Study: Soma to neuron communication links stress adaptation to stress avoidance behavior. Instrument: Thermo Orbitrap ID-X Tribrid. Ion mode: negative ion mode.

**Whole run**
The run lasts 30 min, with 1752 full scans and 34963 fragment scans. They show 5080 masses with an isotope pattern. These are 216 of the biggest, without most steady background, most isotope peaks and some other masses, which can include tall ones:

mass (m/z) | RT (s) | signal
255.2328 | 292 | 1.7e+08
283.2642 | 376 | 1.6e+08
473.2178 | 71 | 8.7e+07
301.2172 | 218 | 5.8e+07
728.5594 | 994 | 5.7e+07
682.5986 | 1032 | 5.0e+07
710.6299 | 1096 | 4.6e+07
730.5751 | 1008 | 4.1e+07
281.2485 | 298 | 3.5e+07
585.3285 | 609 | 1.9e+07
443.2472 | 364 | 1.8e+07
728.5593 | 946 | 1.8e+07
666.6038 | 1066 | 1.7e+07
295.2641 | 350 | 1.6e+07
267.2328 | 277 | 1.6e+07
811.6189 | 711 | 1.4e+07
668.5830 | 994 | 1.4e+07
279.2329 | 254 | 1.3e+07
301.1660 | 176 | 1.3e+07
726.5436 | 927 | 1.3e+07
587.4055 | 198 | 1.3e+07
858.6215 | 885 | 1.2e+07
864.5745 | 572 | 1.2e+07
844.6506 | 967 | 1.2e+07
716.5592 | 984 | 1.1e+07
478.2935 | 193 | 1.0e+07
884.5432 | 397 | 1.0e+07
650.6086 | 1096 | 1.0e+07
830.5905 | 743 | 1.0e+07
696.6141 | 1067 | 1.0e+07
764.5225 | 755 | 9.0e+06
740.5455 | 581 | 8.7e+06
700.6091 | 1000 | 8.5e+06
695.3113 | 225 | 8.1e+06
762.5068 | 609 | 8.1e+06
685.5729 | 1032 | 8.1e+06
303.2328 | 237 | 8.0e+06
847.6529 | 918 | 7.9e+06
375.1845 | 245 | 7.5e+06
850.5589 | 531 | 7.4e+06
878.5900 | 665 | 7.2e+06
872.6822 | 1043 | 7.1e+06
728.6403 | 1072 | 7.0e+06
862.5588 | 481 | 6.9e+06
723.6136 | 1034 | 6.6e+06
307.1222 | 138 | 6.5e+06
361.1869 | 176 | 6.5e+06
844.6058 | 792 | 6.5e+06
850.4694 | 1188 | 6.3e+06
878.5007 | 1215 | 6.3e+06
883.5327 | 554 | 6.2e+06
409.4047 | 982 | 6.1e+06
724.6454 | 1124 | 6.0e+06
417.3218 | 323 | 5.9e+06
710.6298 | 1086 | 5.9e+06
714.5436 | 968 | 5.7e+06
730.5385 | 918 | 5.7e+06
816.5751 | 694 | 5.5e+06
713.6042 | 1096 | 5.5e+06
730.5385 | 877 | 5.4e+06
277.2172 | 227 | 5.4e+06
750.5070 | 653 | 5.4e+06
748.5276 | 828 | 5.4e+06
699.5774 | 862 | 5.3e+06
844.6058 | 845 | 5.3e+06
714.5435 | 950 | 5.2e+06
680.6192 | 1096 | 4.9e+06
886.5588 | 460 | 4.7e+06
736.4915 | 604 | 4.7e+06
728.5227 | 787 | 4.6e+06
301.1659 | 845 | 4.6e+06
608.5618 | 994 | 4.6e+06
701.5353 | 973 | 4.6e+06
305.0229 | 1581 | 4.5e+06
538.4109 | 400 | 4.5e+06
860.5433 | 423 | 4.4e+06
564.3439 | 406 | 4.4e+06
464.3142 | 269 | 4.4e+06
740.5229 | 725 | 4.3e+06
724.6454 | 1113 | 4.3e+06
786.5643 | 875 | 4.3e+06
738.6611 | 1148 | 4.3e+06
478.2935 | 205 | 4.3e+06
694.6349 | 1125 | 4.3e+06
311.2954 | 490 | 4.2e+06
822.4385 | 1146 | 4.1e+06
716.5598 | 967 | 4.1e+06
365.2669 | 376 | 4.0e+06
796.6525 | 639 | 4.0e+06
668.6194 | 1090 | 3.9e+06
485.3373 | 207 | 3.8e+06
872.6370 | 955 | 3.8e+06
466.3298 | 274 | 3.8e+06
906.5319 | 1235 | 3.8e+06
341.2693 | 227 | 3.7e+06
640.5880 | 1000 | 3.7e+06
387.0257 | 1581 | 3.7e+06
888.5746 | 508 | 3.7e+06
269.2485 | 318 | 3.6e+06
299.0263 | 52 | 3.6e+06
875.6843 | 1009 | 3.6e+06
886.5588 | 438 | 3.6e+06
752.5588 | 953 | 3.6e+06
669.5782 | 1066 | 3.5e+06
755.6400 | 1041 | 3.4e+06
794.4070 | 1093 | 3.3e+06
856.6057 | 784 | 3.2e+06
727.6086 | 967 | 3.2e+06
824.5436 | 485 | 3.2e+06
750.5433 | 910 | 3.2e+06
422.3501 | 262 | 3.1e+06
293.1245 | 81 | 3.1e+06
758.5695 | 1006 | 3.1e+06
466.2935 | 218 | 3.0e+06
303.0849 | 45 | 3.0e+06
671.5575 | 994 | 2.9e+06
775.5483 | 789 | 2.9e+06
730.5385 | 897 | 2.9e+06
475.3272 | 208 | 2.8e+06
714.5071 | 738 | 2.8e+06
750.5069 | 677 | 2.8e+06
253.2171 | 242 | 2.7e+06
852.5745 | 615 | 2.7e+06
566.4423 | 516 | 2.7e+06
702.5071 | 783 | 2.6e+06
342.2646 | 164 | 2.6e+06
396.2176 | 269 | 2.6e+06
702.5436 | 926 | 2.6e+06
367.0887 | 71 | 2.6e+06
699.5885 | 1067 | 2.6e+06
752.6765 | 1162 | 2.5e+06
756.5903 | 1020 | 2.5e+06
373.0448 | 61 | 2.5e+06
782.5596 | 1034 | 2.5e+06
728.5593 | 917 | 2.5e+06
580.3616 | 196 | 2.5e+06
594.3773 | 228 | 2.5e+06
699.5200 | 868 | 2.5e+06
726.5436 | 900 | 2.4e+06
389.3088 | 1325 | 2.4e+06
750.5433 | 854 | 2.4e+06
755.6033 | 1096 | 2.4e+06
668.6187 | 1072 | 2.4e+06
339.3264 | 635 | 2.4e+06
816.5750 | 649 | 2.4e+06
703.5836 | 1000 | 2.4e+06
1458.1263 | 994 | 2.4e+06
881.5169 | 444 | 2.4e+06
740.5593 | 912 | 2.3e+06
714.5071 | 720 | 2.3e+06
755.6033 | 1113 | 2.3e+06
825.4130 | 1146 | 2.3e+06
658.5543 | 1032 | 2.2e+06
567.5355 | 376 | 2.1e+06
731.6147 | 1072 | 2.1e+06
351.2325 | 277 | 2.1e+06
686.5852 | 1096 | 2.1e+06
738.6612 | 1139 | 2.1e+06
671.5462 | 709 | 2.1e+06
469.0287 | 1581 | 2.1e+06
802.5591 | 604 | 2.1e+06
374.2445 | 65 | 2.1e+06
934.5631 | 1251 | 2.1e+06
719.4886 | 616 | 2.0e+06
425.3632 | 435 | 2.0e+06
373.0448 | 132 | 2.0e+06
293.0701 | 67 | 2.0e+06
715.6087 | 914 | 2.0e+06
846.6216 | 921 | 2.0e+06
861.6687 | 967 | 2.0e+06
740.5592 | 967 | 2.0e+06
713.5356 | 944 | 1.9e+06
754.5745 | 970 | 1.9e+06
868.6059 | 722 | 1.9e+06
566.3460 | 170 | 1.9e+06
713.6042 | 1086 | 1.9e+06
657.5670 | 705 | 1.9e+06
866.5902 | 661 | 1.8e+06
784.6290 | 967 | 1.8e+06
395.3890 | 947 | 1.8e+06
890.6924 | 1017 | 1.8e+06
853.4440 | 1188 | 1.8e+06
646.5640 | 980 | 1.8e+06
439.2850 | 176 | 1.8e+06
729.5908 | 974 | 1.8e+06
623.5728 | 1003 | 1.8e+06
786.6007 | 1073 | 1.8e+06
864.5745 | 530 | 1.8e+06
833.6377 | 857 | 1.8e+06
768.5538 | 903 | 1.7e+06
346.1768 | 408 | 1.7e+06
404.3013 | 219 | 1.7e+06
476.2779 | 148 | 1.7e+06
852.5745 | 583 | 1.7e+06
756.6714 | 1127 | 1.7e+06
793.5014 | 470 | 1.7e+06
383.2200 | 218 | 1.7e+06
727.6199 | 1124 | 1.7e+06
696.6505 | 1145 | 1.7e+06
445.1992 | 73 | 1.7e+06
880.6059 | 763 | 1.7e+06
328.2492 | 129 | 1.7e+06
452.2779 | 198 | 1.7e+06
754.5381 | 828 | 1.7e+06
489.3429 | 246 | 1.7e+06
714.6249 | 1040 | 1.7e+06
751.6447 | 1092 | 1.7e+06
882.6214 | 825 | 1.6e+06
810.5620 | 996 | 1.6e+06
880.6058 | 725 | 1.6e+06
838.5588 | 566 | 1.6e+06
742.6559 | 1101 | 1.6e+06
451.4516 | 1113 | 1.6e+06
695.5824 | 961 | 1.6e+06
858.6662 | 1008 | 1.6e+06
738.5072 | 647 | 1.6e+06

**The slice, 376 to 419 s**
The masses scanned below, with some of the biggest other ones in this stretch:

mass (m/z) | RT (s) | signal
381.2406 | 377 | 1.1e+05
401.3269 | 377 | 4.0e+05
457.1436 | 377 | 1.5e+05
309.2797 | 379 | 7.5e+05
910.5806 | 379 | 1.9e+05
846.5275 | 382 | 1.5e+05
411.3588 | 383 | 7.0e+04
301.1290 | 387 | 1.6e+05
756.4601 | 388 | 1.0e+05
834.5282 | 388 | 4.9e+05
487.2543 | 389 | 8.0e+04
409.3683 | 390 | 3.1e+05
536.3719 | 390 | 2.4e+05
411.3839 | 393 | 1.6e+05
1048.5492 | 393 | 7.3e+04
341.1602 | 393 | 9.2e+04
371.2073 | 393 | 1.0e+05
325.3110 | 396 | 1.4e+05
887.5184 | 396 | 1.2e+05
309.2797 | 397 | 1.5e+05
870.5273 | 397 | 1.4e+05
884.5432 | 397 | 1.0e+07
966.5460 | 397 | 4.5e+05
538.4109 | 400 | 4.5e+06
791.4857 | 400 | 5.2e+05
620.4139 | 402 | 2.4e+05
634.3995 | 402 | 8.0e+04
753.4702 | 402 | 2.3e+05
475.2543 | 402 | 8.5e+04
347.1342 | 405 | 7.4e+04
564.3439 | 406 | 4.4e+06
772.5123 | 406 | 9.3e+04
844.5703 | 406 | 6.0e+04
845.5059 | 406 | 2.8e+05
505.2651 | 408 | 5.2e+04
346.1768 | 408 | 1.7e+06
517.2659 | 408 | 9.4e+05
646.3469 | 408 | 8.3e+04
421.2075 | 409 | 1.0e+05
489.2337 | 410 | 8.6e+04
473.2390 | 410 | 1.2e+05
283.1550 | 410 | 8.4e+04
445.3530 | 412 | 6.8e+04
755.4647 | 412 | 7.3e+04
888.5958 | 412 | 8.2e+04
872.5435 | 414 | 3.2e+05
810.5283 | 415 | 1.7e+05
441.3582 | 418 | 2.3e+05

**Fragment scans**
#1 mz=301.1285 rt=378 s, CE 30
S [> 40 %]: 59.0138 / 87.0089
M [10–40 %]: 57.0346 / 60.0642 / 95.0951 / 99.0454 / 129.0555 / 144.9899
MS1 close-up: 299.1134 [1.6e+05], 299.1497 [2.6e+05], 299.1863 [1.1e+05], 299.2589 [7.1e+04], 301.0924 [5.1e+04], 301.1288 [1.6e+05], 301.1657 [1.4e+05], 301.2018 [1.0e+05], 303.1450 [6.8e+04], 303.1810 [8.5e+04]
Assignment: Best ion formula, uncertain: C14H21O7-. Estimated probability 0.87. The spectrum may be mixed.

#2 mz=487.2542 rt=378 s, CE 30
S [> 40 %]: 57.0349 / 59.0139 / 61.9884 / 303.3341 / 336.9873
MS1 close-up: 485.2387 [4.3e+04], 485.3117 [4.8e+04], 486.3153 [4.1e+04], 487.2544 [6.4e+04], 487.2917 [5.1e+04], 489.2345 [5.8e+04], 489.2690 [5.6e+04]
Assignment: Best ion formula, uncertain: C24H39O10-. Estimated probability 0.62.

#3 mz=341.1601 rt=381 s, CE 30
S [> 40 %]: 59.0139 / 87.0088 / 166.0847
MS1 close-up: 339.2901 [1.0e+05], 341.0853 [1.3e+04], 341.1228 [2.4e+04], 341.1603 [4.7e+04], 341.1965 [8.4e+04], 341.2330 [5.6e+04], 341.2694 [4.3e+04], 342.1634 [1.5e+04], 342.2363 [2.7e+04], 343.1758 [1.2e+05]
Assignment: Composition C17H25O7-; not identified further. Estimated probability 0.97.

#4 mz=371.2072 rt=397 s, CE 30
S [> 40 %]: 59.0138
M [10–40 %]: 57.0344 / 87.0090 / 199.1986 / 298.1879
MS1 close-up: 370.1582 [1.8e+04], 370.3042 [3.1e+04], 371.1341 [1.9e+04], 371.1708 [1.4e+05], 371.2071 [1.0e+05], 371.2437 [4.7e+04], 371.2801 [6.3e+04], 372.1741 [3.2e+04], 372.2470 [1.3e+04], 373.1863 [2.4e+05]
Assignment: Composition C19H31O7-; not identified further. Estimated probability 0.94.

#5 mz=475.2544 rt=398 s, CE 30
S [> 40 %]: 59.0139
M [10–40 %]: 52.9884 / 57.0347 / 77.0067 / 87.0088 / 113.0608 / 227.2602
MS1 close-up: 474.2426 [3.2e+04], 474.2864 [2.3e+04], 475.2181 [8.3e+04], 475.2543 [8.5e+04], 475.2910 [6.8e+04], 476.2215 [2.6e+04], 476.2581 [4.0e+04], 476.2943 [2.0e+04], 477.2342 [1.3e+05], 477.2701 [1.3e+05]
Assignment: Composition C23H39O10-; not identified further. Estimated probability 0.93.

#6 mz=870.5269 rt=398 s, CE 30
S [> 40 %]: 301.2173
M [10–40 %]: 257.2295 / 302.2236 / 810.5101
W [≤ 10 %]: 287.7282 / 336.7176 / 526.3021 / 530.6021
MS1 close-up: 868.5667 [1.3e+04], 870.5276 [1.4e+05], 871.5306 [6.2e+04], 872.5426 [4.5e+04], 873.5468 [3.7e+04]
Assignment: [M+HCOO]- of PC 20:5_20:5, C48H76NO8P (rule-based lipid annotation).

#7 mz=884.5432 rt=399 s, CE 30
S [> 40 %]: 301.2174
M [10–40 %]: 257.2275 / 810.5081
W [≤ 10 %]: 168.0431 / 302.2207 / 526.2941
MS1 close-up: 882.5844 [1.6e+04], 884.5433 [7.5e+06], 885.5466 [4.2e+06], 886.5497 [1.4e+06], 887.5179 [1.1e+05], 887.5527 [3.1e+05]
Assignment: The fragments point to phosphatidylcholine: PC 20:5_20:5, C48H76NO8P, [M+CH3COO]-.

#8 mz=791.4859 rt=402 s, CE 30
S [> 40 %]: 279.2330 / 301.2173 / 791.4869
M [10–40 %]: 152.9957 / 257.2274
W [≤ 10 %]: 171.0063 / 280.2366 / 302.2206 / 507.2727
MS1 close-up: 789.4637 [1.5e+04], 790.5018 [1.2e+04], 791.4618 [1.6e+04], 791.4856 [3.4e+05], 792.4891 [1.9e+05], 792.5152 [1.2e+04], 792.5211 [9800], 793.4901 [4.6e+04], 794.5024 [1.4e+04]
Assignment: Fragments are those of a phosphatidylglycerol (or its isomer BMP). Mass fits PG 18:2_20:5, C44H73O10P, as [M-H]-.

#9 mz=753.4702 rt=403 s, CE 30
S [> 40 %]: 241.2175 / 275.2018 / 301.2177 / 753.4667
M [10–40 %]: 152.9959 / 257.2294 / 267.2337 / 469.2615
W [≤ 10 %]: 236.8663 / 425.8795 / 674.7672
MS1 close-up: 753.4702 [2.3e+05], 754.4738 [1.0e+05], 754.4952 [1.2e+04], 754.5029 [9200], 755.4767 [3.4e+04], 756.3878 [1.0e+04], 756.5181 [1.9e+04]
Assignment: Level 3: PG 35:5 | C41H71O10P | [M-H]-.

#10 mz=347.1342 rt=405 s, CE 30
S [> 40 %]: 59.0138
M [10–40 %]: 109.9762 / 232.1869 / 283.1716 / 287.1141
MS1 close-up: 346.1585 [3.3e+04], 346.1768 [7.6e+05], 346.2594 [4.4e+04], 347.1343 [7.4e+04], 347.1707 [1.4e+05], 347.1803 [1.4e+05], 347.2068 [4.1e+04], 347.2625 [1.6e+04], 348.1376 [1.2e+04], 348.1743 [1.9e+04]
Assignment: Composition C15H23O9-; not identified further. Estimated probability 0.98.

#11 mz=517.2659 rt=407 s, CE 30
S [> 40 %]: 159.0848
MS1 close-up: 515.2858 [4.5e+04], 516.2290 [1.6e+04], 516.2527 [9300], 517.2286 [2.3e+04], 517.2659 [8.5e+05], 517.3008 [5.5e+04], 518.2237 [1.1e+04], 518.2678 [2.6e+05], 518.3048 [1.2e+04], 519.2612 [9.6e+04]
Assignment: Formula C26H46O6S2 ([M-H]-), rings plus double bonds: 4. No structure assigned.

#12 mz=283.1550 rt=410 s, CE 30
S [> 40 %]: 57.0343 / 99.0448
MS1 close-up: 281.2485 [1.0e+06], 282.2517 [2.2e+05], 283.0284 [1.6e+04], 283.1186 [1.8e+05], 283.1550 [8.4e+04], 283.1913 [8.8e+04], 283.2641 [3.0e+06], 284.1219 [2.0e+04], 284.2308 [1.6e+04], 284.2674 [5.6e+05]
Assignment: Composition C15H23O5-; not identified further. Estimated probability 0.97.

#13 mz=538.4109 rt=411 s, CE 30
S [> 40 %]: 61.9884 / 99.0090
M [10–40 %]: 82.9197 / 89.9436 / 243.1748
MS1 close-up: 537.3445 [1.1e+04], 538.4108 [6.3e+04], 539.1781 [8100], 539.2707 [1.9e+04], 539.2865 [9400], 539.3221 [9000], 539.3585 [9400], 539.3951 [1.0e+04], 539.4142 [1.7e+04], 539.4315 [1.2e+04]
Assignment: Precursor ion composition C31H56NO6-; no structure assigned.

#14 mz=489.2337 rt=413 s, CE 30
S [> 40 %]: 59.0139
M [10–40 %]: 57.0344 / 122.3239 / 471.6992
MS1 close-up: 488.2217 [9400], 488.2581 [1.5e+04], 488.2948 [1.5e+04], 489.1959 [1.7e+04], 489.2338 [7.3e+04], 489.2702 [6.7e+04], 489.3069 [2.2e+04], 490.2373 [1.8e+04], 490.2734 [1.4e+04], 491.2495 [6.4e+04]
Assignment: Best ion formula, uncertain: C23H37O11-. Another ion of the same compound would help confirm this. Estimated probability 0.72. The spectrum may be mixed.

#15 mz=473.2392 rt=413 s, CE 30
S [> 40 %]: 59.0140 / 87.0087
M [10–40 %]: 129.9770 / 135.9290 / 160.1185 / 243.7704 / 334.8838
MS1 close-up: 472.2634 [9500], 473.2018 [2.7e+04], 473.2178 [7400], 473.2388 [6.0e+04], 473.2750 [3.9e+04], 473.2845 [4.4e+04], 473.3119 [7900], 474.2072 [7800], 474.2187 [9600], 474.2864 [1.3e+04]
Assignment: No annotation. The spectrum may be mixed.

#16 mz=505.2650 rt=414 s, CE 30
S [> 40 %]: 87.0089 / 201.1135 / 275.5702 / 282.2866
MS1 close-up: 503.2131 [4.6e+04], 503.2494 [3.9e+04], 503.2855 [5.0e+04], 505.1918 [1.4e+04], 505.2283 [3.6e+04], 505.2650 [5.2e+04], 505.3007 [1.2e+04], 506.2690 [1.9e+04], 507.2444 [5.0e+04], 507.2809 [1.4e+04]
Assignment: Best ion formula, uncertain: C24H41O11-. Another ion of the same compound would help confirm this. Estimated probability 0.79. The spectrum may be mixed.

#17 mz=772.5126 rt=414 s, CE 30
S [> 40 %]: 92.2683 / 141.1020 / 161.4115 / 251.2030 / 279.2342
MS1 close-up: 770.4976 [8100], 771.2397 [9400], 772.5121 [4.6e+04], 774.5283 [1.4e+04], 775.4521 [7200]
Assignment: Best ion formula, uncertain: C41H75NO10P-.

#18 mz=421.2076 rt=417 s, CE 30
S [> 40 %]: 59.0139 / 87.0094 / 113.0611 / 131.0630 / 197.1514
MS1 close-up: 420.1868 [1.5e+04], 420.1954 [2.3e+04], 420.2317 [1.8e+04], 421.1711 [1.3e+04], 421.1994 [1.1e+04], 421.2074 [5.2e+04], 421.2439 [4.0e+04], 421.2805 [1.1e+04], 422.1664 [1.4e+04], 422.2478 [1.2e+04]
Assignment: Best ion formula, uncertain: C19H33O10-. This scan alone may not settle the call. Estimated probability 0.71. The spectrum may be mixed.

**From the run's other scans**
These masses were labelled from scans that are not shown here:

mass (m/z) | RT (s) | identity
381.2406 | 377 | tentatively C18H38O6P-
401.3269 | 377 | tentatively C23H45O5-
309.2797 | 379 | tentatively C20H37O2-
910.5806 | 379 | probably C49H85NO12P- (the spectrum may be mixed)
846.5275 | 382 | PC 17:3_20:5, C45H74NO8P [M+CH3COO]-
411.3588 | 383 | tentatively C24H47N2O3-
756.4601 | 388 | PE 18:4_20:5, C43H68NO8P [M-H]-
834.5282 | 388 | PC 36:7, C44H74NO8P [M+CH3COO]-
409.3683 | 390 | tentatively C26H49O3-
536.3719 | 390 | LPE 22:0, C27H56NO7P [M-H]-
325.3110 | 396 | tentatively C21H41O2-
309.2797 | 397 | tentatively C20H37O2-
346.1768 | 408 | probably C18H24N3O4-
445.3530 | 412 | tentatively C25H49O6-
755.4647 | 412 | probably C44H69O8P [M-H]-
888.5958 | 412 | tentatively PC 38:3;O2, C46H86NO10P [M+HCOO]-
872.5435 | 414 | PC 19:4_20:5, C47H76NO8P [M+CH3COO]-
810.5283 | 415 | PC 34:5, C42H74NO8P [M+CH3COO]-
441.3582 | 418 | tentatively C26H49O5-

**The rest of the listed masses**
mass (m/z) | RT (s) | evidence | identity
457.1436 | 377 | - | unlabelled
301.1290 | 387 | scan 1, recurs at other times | tentatively C14H21O7- (the spectrum may be mixed) (perhaps background, or a peak's tail)
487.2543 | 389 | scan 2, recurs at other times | tentatively C24H39O10- (perhaps background, or a peak's tail)
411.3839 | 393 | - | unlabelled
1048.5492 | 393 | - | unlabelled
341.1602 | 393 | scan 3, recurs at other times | C17H25O7- (perhaps background, or a peak's tail)
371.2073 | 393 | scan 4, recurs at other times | C19H31O7- (perhaps background, or a peak's tail)
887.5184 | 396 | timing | probably [M+NO3]- of the molecule that gives 884.5432 (PC 20:5_20:5)
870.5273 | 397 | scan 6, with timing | probably [M+HCOO]- of the molecule that gives 884.5432 (PC 20:5_20:5)
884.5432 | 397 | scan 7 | PC 20:5_20:5, C48H76NO8P [M+CH3COO]-
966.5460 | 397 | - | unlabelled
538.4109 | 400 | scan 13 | C31H56NO6-
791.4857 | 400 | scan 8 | PG 18:2_20:5 or its isomer BMP, C44H73O10P [M-H]-
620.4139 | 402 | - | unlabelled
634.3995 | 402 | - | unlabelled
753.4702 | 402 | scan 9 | PG 35:5 or its isomer BMP, C41H71O10P [M-H]-
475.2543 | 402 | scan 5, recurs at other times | C23H39O10- (perhaps background, or a peak's tail)
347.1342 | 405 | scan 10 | C15H23O9-
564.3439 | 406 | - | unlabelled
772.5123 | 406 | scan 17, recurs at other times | tentatively C41H75NO10P- (perhaps background, or a peak's tail)
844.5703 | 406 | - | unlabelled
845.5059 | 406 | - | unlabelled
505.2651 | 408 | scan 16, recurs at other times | tentatively C24H41O11- (the spectrum may be mixed) (perhaps background, or a peak's tail)
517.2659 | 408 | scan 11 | probably C26H46O6S2 [M-H]-
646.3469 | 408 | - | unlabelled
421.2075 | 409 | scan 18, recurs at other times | tentatively C19H33O10- (the spectrum may be mixed) (perhaps background, or a peak's tail)
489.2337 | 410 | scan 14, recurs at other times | tentatively C23H37O11- (the spectrum may be mixed) (perhaps background, or a peak's tail)
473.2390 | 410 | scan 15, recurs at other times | unlabelled (perhaps background, or a peak's tail)
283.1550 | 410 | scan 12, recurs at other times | C15H23O5- (perhaps background, or a peak's tail)

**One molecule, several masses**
- At 397 s, 3 masses probably come from one molecule, PC 20:5_20:5 (C48H76NO8P): 884.5432 [M+CH3COO]-, 870.5273 [M+HCOO]- and 887.5184 [M+NO3]-.